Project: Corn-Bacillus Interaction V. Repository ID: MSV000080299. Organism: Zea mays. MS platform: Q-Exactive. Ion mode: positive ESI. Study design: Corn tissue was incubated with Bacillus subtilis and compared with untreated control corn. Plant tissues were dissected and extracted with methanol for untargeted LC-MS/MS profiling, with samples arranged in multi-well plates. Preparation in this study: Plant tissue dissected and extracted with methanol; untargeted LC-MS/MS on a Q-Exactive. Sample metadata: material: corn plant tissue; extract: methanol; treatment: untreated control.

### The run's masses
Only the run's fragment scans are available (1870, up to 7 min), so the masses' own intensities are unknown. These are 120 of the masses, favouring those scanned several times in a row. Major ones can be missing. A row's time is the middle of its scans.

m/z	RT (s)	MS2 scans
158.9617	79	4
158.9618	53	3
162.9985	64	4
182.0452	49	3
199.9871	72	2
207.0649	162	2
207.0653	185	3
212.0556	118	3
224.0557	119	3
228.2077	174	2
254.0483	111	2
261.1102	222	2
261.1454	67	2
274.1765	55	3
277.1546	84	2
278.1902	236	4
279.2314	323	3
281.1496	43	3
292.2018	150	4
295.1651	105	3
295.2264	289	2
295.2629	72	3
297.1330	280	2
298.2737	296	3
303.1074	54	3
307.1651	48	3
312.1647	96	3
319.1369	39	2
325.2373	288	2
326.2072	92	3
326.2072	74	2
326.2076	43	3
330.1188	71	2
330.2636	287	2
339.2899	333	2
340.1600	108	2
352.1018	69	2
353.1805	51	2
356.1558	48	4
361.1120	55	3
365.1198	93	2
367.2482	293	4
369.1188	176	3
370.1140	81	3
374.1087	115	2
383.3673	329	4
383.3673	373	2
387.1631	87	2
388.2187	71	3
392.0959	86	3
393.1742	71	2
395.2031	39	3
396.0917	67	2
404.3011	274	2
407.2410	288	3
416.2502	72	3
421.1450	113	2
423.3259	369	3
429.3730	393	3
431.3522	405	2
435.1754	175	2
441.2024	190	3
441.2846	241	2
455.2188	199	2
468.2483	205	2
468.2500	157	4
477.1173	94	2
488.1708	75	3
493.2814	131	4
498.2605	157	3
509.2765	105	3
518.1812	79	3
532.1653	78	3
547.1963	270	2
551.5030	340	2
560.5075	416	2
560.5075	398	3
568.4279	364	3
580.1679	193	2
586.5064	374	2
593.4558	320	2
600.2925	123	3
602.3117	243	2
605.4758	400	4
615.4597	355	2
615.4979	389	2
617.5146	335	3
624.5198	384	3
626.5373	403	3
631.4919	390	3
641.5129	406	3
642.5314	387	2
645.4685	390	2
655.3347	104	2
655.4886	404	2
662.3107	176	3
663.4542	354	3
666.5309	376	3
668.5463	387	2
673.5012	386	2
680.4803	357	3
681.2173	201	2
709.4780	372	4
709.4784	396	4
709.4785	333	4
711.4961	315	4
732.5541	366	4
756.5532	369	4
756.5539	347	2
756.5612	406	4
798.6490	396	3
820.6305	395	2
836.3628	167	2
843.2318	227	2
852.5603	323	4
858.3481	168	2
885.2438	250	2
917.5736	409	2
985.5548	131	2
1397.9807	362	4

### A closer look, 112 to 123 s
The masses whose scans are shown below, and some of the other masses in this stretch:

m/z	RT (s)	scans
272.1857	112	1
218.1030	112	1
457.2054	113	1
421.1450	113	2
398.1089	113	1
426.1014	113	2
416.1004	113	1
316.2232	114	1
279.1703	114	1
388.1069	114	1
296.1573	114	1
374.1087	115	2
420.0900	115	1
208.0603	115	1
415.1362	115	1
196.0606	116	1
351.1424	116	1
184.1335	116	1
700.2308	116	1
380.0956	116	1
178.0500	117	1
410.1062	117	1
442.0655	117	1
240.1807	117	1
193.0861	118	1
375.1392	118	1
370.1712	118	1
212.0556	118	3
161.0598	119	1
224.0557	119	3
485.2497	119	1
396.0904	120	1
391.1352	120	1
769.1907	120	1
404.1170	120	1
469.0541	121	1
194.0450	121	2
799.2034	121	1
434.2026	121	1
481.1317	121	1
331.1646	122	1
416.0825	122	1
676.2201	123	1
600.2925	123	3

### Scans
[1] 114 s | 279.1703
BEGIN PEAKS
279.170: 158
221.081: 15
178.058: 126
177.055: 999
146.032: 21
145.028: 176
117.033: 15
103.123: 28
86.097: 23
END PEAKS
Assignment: Composition C15H23N2O3+; not identified further. Estimated probability 1.00. Likely class: Cinnamic acids and derivatives.

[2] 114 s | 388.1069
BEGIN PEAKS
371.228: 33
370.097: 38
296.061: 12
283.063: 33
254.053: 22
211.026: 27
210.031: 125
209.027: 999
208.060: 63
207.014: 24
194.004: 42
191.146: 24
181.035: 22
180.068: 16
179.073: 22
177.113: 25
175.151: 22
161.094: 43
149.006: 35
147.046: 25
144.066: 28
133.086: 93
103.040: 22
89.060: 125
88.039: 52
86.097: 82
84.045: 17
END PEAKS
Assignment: By mass alone: 89.060 C4H9O2+, 88.039 C3H6NO2+, 86.097 C5H12N+.

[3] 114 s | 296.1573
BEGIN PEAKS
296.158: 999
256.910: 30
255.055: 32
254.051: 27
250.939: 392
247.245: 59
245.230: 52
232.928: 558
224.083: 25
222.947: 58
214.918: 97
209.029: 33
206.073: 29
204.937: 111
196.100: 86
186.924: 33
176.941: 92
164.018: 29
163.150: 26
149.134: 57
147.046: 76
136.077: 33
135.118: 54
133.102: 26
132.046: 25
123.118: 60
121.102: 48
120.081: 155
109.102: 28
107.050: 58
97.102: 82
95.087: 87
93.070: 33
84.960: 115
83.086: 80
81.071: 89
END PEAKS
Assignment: Best ion formula, uncertain: C12H23N3NaO4+. This ion alone may not settle the call.

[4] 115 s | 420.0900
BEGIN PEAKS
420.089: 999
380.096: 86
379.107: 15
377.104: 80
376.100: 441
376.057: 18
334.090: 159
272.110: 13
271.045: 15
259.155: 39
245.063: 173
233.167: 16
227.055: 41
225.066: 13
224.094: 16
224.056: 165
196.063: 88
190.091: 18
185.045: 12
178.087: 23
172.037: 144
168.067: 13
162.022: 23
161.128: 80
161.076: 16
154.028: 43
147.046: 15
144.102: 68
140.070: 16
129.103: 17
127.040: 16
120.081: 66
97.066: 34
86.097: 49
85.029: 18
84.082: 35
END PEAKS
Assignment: Ion C17H19NNaO10+, likely [M+Na]+ of C17H19NO10; structure open. Estimated probability 0.93.
Chance of each structure for C17H19NO10 [M+Na]+:
  O=C(O)CC(=O)OCC1OC(OC2C(O)=Nc3ccccc32)C(O)C(O)C1O (in silico): 0.11
  O=C(O)CC(=O)OCC1OC(Oc2cc3cc[nH]c3cc2O)C(O)C(O)C1O: 0.11
  other: 0.78

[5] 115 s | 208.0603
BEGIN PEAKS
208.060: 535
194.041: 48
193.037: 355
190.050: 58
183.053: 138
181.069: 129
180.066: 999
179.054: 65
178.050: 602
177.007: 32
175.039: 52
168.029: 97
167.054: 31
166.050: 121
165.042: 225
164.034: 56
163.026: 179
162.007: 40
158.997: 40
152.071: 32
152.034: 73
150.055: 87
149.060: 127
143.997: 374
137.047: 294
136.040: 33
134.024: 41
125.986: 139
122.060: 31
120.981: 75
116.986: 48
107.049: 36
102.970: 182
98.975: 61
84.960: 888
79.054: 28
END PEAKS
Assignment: Probably not a sample metabolite as such: calcium adduct ion, CaC4H14N3O4+. Estimated probability 0.82.

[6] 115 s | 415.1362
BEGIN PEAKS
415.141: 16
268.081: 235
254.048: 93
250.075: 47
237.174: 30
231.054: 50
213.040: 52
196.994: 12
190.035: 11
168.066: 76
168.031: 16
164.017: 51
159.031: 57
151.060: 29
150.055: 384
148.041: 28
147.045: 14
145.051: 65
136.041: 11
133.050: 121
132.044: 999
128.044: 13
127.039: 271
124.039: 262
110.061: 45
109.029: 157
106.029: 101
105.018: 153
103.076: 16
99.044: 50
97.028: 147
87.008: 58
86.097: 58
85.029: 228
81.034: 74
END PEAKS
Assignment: Elutes with scan 4, and together they fit one molecule, C17H19NO10, as [M+Na]+ there and [M+NH4]+ here. So this ion is probably C17H23N2O10+.

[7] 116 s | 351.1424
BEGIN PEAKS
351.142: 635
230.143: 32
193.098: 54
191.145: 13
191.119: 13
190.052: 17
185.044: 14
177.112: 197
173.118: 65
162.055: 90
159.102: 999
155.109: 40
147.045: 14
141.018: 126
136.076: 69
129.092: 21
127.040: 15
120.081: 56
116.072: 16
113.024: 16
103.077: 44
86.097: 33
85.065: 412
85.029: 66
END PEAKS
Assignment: Best ion formula, uncertain: C16H24NaO7+. Estimated probability 0.64.

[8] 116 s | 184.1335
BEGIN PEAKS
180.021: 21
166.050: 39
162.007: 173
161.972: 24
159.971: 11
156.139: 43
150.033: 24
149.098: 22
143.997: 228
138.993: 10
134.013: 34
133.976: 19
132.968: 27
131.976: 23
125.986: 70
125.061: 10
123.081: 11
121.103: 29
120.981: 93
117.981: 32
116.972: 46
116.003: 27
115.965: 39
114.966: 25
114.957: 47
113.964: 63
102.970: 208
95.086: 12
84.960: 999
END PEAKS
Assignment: Composition C10H18NO2+; not identified further. This ion alone may not settle the call. Some main peaks are unassigned, so the spectrum may be mixed.

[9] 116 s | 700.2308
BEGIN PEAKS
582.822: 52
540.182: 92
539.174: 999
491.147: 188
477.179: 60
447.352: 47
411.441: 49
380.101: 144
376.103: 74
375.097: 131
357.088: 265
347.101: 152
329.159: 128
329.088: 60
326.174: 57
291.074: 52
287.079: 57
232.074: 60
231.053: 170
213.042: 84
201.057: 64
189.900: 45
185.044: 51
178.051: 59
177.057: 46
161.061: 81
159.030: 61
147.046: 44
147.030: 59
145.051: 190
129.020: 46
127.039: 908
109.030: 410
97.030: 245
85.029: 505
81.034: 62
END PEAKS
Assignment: By mass alone: 85.029 C4H5O2+, 81.034 C5H5O+.

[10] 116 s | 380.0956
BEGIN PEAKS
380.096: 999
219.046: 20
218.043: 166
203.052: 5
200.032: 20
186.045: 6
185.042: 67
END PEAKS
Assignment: Comes out with scan 4, and the two masses fit one molecule, C17H19NO10, as [M+Na]+ there and [M+H-H2O]+ here. Going by this scan only: Losses from the precursor: C6H10O5 to 218.043, C6H12O6 to 200.032. Assigned ions: 218.043 C9H9NNaO4+, 200.032 C9H7NNaO3+, 185.042 C6H10NaO5+. [M+Na]+ of C15H19NO9; probably HMBOA + O-Hex, COc1ccc2c(c1)OC(OC1OC(CO)C(O)C(O)C1O)C(=O)N2 or a near isomer. Estimated probability 0.70.

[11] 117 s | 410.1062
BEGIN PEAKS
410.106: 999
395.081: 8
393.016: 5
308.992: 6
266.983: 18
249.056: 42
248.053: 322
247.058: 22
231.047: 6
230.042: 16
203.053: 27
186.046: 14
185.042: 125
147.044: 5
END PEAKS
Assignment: Losses from the precursor: C6H10O5 to 248.053. Fragment formulas: 248.053 C10H11NNaO5+, 247.058 C11H12NaO5+, 203.053 C6H12NaO6+, 185.042 C6H10NaO5+. [M+Na]+ of C16H21NO10; a weak lead is COc1ccc2c(c1OC)OC(OC1OC(CO)C(O)C(O)C1O)C(=O)N2 or something close to it. Estimated probability 0.51.
Chance of each structure for C16H21NO10 [M+Na]+:
  COc1ccc2c(c1OC)OC(OC1OC(CO)C(O)C(O)C1O)C(=O)N2: 0.42
  CON1C(=O)C(OC2OC(CO)C(O)C(O)C2O)Oc2cc(CO)ccc21: 0.03
  other: 0.55

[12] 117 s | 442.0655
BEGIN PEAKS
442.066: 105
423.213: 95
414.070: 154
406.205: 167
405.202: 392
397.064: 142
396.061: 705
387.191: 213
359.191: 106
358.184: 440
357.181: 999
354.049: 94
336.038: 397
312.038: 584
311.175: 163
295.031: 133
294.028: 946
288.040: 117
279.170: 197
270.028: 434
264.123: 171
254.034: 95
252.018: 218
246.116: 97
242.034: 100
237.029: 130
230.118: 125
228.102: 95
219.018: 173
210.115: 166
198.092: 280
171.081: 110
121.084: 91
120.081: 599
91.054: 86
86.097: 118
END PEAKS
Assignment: Losses from the precursor: CO to 414.070, CH2O2 to 396.061. By mass alone: 120.081 C8H10N+, 91.054 C7H7+, 86.097 C5H12N+.

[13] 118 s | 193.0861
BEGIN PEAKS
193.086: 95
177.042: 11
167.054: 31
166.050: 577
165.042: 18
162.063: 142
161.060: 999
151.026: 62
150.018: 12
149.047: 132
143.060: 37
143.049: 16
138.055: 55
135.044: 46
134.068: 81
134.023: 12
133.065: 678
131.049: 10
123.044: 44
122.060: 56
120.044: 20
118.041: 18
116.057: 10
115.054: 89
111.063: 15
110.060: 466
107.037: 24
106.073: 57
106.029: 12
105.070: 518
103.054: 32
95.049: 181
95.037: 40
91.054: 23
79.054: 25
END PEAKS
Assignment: Losses from the precursor: CH4O to 161.060, C2H4O2 to 133.065. Composition C11H13O3+; not identified further. A better scan would help confirm this. Estimated probability 0.98.

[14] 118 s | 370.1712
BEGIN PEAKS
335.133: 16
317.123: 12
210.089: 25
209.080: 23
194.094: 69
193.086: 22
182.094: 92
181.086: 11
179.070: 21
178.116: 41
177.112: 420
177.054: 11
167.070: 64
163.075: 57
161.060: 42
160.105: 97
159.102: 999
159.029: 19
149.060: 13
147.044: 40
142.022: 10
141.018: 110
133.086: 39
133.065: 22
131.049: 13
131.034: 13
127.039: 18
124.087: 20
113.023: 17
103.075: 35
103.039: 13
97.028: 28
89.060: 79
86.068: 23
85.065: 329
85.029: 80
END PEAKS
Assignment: Fragment formulas: 177.112 C8H17O4+, 159.102 C8H15O3+, 141.018 C6H5O4+, 89.060 C4H9O2+, 85.065 C5H9O+, 85.029 C4H5O2+. Ion C14H28NO10+, likely [M+NH4]+ of C14H24O10; structure open. Estimated probability 0.95.

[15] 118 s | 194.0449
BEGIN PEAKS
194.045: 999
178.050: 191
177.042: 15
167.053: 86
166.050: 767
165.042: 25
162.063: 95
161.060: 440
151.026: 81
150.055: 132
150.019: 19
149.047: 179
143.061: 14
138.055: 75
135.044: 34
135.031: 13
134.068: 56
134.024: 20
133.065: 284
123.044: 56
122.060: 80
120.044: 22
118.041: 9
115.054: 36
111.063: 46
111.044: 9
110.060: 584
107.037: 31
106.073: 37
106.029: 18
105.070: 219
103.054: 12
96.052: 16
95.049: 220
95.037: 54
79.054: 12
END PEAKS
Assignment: Losses from the precursor: CO to 166.050, CO2 to 150.055. Assigned ions: 166.050 C8H8NO3+, 110.060 C6H8NO+, 95.049 C6H7O+. Composition C9H8NO4+; not identified further. Estimated probability 1.00.

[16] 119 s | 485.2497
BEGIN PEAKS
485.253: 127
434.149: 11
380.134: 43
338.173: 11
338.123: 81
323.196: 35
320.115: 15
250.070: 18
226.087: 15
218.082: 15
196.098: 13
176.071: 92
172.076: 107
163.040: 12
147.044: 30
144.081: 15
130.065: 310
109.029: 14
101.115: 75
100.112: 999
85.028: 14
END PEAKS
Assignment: By mass alone: 130.065 C9H8N+, 100.112 C6H14N+. Ranked ion formulas (unconfirmed): C23H37N2O9+, score 0.24.

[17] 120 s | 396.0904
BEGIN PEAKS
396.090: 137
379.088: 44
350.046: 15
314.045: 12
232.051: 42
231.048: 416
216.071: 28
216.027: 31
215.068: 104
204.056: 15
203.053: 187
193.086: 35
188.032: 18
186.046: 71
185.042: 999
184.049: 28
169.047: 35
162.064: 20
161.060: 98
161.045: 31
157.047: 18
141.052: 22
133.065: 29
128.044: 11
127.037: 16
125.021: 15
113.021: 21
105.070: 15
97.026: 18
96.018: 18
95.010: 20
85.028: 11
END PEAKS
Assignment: [M+Na]+ of C15H19NO10; probably DIMBOA + O-Hex, COc1ccc2c(c1)OC(OC1OC(CO)C(O)C(O)C1O)C(=O)N2O or a near isomer. Estimated probability 0.84.

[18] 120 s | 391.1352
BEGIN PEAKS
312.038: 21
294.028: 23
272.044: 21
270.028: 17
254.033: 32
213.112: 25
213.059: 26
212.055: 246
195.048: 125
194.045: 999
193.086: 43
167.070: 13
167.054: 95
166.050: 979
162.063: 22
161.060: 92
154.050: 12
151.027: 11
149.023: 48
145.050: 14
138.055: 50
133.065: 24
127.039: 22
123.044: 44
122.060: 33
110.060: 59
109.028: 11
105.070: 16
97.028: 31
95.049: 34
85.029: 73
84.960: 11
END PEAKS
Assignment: Comes out with scan 17, and together they fit one molecule, C15H19NO10, as [M+Na]+ there and [M+NH4]+ here. DIMBOA + O-Hex, COc1ccc2c(c1)OC(OC1OC(CO)C(O)C(O)C1O)C(=O)N2O or a close isomer (C15H19NO10, [M+NH4]+). Estimated probability 0.90. Likely class: Organooxygen compounds.

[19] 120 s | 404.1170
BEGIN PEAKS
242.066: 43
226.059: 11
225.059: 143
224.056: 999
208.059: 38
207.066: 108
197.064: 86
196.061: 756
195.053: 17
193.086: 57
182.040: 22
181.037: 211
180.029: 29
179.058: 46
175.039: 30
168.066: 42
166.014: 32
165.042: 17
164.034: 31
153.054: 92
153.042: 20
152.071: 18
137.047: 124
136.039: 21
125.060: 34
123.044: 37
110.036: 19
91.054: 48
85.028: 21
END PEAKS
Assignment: Assigned ions: 224.056 C10H10NO5+, 207.066 C11H11O4+, 196.061 C9H10NO4+. [M+H]+ of C16H21NO11; a weak lead is COc1ccc2c(c1OC)OC(OC1OC(CO)C(O)C(O)C1O)C(=O)N2O or something close to it. Estimated probability 0.58. Likely class: Organooxygen compounds.

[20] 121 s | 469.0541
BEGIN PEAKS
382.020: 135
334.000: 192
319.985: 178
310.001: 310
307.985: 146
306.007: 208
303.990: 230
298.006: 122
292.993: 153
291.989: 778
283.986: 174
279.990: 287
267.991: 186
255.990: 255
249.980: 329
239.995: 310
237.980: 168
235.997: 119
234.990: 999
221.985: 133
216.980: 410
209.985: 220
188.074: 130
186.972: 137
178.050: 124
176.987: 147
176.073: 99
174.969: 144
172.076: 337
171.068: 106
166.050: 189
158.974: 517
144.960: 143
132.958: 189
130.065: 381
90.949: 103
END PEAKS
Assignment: Reads as metal adduct ion. Estimated probability 0.52.

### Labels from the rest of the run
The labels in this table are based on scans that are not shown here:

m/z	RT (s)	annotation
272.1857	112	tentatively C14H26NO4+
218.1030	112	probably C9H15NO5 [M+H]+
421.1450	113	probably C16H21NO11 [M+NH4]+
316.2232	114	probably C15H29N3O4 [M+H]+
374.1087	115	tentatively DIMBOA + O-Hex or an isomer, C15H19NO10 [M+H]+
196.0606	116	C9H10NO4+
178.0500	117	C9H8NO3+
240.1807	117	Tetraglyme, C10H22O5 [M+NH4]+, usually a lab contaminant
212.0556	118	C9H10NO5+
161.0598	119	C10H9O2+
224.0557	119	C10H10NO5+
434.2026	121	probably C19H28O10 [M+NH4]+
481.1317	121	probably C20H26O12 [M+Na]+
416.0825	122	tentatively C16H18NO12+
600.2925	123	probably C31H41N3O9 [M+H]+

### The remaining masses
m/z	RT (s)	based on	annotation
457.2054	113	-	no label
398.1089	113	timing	probably [M+H]+ of the molecule that gives 420.0900 (C17H19NO10)
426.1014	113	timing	probably [M+Na]+ of the molecule that gives 421.1450 (C16H21NO11)
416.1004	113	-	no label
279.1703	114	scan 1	C15H23N2O3+
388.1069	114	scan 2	no label
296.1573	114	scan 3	tentatively C12H23N3NaO4+
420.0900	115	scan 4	probably C17H19NO10 [M+Na]+
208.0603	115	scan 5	probably a calcium adduct ion
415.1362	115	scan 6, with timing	probably [M+NH4]+ of the molecule that gives 420.0900 (C17H19NO10)
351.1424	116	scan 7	tentatively C16H24NaO7+
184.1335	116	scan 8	probably C10H18NO2+ (the spectrum may be mixed)
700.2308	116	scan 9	no label
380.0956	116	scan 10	likely HMBOA + O-Hex or an isomer, C15H19NO9 [M+Na]+
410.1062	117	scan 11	tentatively COc1ccc2c(c1OC)OC(OC1OC(CO)C(O)C(O)C1O)C(=O)N2 or an isomer, C16H21NO10 [M+Na]+
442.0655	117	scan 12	no label
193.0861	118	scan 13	probably C11H13O3+
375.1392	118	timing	probably [M+NH4]+ of the molecule that gives 380.0956 (likely HMBOA + O-Hex or an isomer)
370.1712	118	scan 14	probably C14H24O10 [M+NH4]+
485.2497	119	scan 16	no label
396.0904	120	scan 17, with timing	probably [M+Na]+ of the molecule that gives 391.1352 (DIMBOA + O-Hex or an isomer)
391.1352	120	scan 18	DIMBOA + O-Hex or an isomer, C15H19NO10 [M+NH4]+
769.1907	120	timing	probably [2M+Na]+ of the molecule that gives 391.1352 (DIMBOA + O-Hex or an isomer)
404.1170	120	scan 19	tentatively COc1ccc2c(c1OC)OC(OC1OC(CO)C(O)C(O)C1O)C(=O)N2O or an isomer, C16H21NO11 [M+H]+
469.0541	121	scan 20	probably a metal adduct ion
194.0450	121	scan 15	C9H8NO4+
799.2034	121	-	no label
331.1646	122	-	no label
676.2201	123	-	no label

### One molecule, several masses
- At 113 s, 2 masses probably come from one molecule, C16H21NO11: 421.1450 [M+NH4]+ and 426.1014 [M+Na]+.
- At 115 s, 3 masses probably come from one molecule, C17H19NO10: 420.0900 [M+Na]+, 398.1089 [M+H]+ and 415.1362 [M+NH4]+.
- At 116 s, 2 masses probably come from one molecule, likely HMBOA + O-Hex or an isomer (C15H19NO9): 380.0956 [M+Na]+ and 375.1392 [M+NH4]+.
- At 120 s, 3 masses probably come from one molecule, DIMBOA + O-Hex or an isomer (C15H19NO10): 391.1352 [M+NH4]+, 396.0904 [M+Na]+ and 769.1907 [2M+Na]+.